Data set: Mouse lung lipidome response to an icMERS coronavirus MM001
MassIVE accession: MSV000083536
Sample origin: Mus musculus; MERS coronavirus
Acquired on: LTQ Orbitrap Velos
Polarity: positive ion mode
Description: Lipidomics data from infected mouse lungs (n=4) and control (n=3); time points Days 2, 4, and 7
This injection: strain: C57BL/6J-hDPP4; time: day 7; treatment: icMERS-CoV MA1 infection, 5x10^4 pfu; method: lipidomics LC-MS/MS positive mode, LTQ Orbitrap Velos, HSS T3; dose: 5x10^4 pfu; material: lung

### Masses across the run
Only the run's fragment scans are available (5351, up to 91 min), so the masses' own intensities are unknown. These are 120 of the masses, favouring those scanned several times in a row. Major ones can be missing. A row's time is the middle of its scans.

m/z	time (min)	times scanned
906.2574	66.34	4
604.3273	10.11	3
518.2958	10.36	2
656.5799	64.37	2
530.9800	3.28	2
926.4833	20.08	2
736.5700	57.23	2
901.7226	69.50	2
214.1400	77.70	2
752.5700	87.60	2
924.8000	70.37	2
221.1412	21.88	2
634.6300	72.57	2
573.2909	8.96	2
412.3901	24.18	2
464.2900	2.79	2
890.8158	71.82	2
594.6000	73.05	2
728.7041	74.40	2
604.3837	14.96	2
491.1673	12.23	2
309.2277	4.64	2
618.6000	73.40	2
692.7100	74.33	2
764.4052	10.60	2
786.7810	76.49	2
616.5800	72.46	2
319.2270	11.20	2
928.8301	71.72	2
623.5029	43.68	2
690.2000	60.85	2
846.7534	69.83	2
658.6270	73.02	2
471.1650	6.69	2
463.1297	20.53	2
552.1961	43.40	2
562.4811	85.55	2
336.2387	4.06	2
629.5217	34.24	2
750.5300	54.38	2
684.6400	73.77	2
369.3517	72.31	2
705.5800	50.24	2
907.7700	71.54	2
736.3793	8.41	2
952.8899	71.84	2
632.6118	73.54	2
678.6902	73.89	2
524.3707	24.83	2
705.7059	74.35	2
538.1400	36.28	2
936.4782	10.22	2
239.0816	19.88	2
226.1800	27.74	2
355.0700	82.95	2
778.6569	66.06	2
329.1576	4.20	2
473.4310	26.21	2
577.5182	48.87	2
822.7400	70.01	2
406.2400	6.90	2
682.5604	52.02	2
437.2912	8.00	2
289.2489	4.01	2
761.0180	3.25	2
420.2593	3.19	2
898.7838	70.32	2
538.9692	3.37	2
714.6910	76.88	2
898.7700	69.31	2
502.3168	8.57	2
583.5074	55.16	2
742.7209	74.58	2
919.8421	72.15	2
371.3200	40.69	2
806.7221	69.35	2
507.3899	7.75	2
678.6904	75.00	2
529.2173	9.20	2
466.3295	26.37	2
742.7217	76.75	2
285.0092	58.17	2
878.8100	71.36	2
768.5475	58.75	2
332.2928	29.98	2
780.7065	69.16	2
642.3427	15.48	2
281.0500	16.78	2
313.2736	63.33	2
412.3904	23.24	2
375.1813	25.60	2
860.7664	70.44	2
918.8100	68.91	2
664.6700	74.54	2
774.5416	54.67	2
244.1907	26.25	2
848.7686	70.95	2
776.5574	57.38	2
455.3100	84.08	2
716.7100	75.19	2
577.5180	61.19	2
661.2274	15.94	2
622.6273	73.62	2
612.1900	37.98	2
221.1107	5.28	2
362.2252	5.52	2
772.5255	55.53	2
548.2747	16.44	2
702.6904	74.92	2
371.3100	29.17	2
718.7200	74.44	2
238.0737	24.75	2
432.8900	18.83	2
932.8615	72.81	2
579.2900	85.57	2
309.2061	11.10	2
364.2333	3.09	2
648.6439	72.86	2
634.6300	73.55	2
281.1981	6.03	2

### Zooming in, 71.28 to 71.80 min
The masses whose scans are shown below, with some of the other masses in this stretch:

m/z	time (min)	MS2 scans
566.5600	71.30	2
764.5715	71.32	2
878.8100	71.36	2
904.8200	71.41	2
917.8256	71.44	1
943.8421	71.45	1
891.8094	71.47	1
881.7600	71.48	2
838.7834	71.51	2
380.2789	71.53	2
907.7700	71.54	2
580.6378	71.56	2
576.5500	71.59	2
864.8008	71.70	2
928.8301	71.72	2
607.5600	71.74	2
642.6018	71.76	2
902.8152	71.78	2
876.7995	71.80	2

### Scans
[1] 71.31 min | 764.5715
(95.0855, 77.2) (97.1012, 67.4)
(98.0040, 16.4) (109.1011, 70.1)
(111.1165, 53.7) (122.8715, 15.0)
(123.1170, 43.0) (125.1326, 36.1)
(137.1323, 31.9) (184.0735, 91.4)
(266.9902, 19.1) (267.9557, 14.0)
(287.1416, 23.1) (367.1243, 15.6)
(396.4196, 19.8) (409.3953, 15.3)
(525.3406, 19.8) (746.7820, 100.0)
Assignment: Small ions: 137.1323 C10H17+, 125.1326 C9H17+, 123.1170 C9H15+, 111.1165 C8H15+, 109.1011 C8H13+, 97.1012 C7H13+, 95.0855 C7H11+.

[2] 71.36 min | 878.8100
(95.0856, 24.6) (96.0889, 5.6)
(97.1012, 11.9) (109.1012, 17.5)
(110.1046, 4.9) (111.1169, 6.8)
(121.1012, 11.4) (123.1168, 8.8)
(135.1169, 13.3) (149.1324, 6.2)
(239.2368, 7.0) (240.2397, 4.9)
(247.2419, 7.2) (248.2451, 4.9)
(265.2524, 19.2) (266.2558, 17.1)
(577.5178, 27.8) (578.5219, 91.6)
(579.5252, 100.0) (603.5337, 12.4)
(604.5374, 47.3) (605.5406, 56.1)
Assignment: Best ion formula, uncertain: C55H106NO6+. What was isolated is the M+2 isotope of that ion. Estimated probability 0.61.

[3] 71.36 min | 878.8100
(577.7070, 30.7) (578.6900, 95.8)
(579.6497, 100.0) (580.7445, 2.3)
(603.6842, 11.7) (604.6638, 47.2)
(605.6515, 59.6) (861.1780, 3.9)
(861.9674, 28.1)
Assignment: Best ion formula, uncertain: C55H106NO6+. What was isolated is the M+2 isotope of that ion.

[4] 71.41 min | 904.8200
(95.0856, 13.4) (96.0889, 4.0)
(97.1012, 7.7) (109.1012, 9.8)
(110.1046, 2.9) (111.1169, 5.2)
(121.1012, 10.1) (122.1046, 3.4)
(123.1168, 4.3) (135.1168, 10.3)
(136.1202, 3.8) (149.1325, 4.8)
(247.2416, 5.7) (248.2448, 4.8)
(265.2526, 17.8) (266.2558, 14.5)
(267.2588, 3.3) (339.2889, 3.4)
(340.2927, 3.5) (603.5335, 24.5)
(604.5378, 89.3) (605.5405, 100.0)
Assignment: Small ions: 135.1168 C10H15+, 121.1012 C9H13+, 111.1169 C8H15+, 109.1012 C8H13+, 97.1012 C7H13+, 95.0856 C7H11+.

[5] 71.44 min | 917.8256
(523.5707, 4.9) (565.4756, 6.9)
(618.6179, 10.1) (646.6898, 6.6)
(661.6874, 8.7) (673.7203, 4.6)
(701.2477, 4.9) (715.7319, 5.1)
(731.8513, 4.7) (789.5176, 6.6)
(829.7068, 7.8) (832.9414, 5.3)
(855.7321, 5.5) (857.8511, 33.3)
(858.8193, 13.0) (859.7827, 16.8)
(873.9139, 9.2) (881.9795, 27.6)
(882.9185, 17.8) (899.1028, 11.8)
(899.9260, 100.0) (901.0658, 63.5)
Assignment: Best ion formula, uncertain: C57H109N2O6+. Another ion of the same compound would help confirm this.

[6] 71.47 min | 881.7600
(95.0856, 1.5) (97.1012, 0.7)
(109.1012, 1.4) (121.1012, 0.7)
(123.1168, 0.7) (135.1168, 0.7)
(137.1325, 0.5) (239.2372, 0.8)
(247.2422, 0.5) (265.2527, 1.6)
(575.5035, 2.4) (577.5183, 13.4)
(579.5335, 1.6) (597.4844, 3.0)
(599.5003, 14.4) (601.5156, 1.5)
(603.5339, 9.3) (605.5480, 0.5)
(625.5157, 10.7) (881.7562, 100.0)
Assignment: C55H102NaO6+; most likely C55H102O6 as [M+Na]+. No structure assigned. Estimated probability 0.94. Likely class: Glycerolipids.
Peak formulas, by exact mass: 881.7562 C55H102NaO6+ precursor; 625.5157 C39H70NaO4+; 597.4844 C37H66NaO4+; 265.2527 C18H33O+; 239.2372 C16H31O+; 135.1168 C10H15+; 123.1168 C9H15+; 121.1012 C9H13+; 109.1012 C8H13+; 97.1012 C7H13+; 95.0856 C7H11+

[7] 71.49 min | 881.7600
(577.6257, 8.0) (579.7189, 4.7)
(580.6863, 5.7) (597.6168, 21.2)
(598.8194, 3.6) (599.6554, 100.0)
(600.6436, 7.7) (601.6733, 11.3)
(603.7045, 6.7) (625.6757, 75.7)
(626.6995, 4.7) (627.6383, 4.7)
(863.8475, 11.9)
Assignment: Composition C55H102NaO6+; not identified further. This scan alone may not settle the call.

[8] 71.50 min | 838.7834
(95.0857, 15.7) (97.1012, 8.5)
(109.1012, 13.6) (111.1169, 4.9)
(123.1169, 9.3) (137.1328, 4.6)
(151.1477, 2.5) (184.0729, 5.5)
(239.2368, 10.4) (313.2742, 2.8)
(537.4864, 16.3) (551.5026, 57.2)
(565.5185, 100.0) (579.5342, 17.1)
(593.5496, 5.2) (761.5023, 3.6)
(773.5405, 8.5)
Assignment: Lipid: TG 49:0 (C52H100O6, [M+NH4]+). Only the total of carbons and double bonds is known.
Peak formulas, by exact mass: 593.5496 C38H73O4+; 579.5342 C37H71O4+; 565.5185 C36H69O4+; 551.5026 C35H67O4+; 537.4864 C34H65O4+; 239.2368 C16H31O+; 137.1328 C10H17+; 123.1169 C9H15+; 111.1169 C8H15+; 109.1012 C8H13+; 97.1012 C7H13+; 95.0857 C7H11+

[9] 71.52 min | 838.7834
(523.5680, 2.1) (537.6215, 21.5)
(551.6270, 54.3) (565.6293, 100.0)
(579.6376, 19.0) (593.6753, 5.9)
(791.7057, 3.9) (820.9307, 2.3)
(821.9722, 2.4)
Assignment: C52H104NO6+; most likely C52H100O6 as [M+NH4]+. No structure assigned. Estimated probability 0.75.
Peak formulas, by exact mass: 565.6293 C39H81O+

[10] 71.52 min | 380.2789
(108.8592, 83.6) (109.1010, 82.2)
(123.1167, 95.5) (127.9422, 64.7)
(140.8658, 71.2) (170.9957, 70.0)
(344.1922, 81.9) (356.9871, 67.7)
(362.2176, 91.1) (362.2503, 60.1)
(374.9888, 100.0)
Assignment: Best ion formula, uncertain: C22H38NO4+.

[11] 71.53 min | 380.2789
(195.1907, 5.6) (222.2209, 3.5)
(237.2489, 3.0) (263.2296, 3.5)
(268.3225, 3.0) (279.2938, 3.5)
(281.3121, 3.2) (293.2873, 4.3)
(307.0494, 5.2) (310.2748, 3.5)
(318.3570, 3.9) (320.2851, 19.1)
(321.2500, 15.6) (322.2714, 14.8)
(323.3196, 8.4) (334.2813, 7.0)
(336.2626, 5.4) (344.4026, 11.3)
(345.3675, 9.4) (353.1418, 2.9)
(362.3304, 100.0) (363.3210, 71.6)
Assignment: Best ion formula, uncertain: C22H38NO4+. Much of the strong signal is not assigned to this ion.

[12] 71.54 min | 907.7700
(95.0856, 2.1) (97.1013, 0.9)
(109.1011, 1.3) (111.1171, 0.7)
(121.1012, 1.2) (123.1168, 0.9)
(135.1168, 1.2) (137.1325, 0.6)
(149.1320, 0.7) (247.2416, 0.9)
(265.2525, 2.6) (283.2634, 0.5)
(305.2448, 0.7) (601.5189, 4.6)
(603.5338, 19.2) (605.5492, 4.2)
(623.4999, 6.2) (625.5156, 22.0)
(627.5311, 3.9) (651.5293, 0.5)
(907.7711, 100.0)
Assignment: C57H104NaO6+; most likely C57H104O6 as [M+Na]+. No structure assigned. Estimated probability 0.96. Likely class: Glycerolipids.
Peak formulas, by exact mass: 907.7711 C57H104NaO6+ precursor; 623.4999 C39H68NaO4+; 265.2525 C18H33O+; 135.1168 C10H15+; 123.1168 C9H15+; 121.1012 C9H13+; 109.1011 C8H13+; 97.1013 C7H13+; 95.0856 C7H11+

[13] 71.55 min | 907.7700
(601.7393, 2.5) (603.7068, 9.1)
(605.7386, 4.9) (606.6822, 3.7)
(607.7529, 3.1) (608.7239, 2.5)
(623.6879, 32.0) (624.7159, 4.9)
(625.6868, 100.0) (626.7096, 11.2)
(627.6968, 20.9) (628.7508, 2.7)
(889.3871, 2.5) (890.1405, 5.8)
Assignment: Composition C57H104NaO6+; not identified further. This scan alone may not settle the call.

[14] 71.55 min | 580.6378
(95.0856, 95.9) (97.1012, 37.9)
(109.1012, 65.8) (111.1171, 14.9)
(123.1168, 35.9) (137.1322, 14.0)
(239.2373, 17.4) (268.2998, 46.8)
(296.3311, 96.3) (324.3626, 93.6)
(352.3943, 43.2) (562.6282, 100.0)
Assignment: C39H82NO+; most likely C39H81NO as [M+H]+. No structure assigned. Estimated probability 0.86.
Peak formulas, by exact mass: 562.6282 C39H80N+; 352.3943 C24H50N+; 324.3626 C22H46N+; 296.3311 C20H42N+; 268.2998 C18H38N+; 239.2373 C16H31O+; 137.1322 C10H17+; 123.1168 C9H15+; 111.1171 C8H15+; 109.1012 C8H13+; 97.1012 C7H13+; 95.0856 C7H11+

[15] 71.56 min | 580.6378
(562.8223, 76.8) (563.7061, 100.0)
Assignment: Composition C39H82NO+; not identified further. This scan alone may not settle the call.

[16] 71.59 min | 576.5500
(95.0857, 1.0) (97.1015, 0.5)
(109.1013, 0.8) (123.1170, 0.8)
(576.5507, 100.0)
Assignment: Best ion formula, uncertain: C41H70N+. Estimated probability 0.71.
Peak formulas, by exact mass: 576.5507 C41H70N+ precursor; 123.1170 C9H15+; 109.1013 C8H13+; 97.1015 C7H13+; 95.0857 C7H11+

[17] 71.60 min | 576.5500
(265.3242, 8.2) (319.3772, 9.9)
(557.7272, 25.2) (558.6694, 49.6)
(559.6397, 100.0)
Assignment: Best ion formula, uncertain: C41H70N+. This scan alone may not settle the call.

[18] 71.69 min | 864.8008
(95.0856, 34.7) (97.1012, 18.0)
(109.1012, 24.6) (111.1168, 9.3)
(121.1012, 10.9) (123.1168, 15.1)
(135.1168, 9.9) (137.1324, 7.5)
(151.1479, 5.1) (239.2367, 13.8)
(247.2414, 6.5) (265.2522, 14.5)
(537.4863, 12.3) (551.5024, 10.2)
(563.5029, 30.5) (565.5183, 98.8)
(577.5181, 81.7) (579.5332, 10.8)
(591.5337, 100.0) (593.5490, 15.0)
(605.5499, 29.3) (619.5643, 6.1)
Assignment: triacylglycerol; TG 51:1; C54H102O6; [M+NH4]+.
Peak formulas, by exact mass: 619.5643 C40H75O4+; 605.5499 C39H73O4+; 593.5490 C38H73O4+; 591.5337 C38H71O4+; 579.5332 C37H71O4+; 577.5181 C37H69O4+; 565.5183 C36H69O4+; 563.5029 C36H67O4+; 551.5024 C35H67O4+; 537.4863 C34H65O4+; 265.2522 C18H33O+; 247.2414 C18H31+; 239.2367 C16H31O+; 151.1479 C11H19+; 137.1324 C10H17+; 135.1168 C10H15+; 123.1168 C9H15+; 121.1012 C9H13+; 111.1168 C8H15+; 109.1012 C8H13+; 97.1012 C7H13+; 95.0856 C7H11+

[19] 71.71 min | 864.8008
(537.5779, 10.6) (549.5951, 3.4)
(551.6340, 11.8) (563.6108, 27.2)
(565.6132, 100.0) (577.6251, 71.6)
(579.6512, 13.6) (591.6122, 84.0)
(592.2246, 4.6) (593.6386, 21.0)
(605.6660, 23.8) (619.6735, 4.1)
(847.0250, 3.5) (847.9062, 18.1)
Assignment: Composition C54H106NO6+; not identified further. Estimated probability 0.98. Likely class: Glycerolipids. This scan alone may not settle the call.
Peak formulas, by exact mass: 619.6735 C43H87O+; 577.6251 C40H81O+; 563.6108 C39H79O+

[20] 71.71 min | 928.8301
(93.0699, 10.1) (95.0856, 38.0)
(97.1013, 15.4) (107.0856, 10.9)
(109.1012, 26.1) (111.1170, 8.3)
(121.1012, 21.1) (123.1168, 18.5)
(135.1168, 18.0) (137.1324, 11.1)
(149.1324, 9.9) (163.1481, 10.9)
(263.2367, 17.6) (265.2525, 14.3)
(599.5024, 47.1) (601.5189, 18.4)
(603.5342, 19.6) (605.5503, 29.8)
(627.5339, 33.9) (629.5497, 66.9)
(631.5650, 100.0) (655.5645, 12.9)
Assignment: Lipid: TG 56:4 (C59H106O6, [M+NH4]+).
Peak formulas, by exact mass: 655.5645 C43H75O4+; 631.5650 C41H75O4+; 629.5497 C41H73O4+; 627.5339 C41H71O4+; 605.5503 C39H73O4+; 603.5342 C39H71O4+; 601.5189 C39H69O4+; 599.5024 C39H67O4+; 265.2525 C18H33O+; 263.2367 C18H31O+; 163.1481 C12H19+; 149.1324 C11H17+; 137.1324 C10H17+; 135.1168 C10H15+; 123.1168 C9H15+; 121.1012 C9H13+; 111.1170 C8H15+; 109.1012 C8H13+; 107.0856 C8H11+; 97.1013 C7H13+; 95.0856 C7H11+; 93.0699 C7H9+

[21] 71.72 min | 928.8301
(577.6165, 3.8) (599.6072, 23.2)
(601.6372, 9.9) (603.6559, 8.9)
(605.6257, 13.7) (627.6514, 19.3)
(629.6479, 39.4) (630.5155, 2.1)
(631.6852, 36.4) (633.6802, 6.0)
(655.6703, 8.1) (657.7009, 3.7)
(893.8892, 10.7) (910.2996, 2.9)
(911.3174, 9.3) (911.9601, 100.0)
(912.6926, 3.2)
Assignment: Best ion formula, uncertain: C59H110NO6+.

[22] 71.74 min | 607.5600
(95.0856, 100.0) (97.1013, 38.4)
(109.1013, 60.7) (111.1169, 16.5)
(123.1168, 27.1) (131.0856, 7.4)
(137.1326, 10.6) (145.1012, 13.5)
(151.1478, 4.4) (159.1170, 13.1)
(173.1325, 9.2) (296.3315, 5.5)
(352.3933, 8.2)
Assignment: Ranked ion formulas (unconfirmed): C38H75N2OS+, score 0.55. Top candidate: [M+H]+ of C38H74N2OS. Under C38H75N2OS+: peaks explained: 352.3933 C24H50N+, 296.3315 C20H42N+, 173.1325 C13H17+, 159.1170 C12H15+, 151.1478 C11H19+, 145.1012 C11H13+, 137.1326 C10H17+, 131.0856 C10H11+, 123.1168 C9H15+, 111.1169 C8H15+, 109.1013 C8H13+, 97.1013 C7H13+, 95.0856 C7H11+.

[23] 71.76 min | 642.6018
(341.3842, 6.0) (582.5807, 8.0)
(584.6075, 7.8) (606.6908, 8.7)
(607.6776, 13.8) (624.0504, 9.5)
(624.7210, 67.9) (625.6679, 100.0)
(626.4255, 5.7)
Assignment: Best ion formula, uncertain: C39H80NO5+.

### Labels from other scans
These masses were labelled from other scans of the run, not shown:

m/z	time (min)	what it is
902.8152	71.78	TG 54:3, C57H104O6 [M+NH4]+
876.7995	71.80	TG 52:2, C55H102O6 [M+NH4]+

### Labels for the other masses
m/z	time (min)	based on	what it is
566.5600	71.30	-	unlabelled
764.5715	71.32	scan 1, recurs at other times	unlabelled (perhaps background, or a peak's tail)
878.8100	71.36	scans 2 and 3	perhaps an isotope peak of C55H106NO6+
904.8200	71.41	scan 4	unlabelled
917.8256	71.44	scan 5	tentatively C57H109N2O6+
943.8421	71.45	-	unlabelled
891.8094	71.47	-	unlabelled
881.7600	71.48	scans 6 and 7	probably C55H102O6 [M+Na]+
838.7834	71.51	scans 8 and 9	TG 49:0, C52H100O6 [M+NH4]+
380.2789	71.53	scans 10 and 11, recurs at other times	tentatively C22H38NO4+ (perhaps background, or a peak's tail)
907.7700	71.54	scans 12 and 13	probably C57H104O6 [M+Na]+
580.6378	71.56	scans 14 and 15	probably C39H81NO [M+H]+
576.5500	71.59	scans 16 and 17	tentatively C41H70N+
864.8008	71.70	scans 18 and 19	TG 51:1, C54H102O6 [M+NH4]+
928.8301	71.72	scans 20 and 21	TG 56:4, C59H106O6 [M+NH4]+
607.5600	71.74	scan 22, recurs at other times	unlabelled (perhaps background, or a peak's tail)
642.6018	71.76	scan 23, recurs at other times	tentatively C39H80NO5+ (perhaps background, or a peak's tail)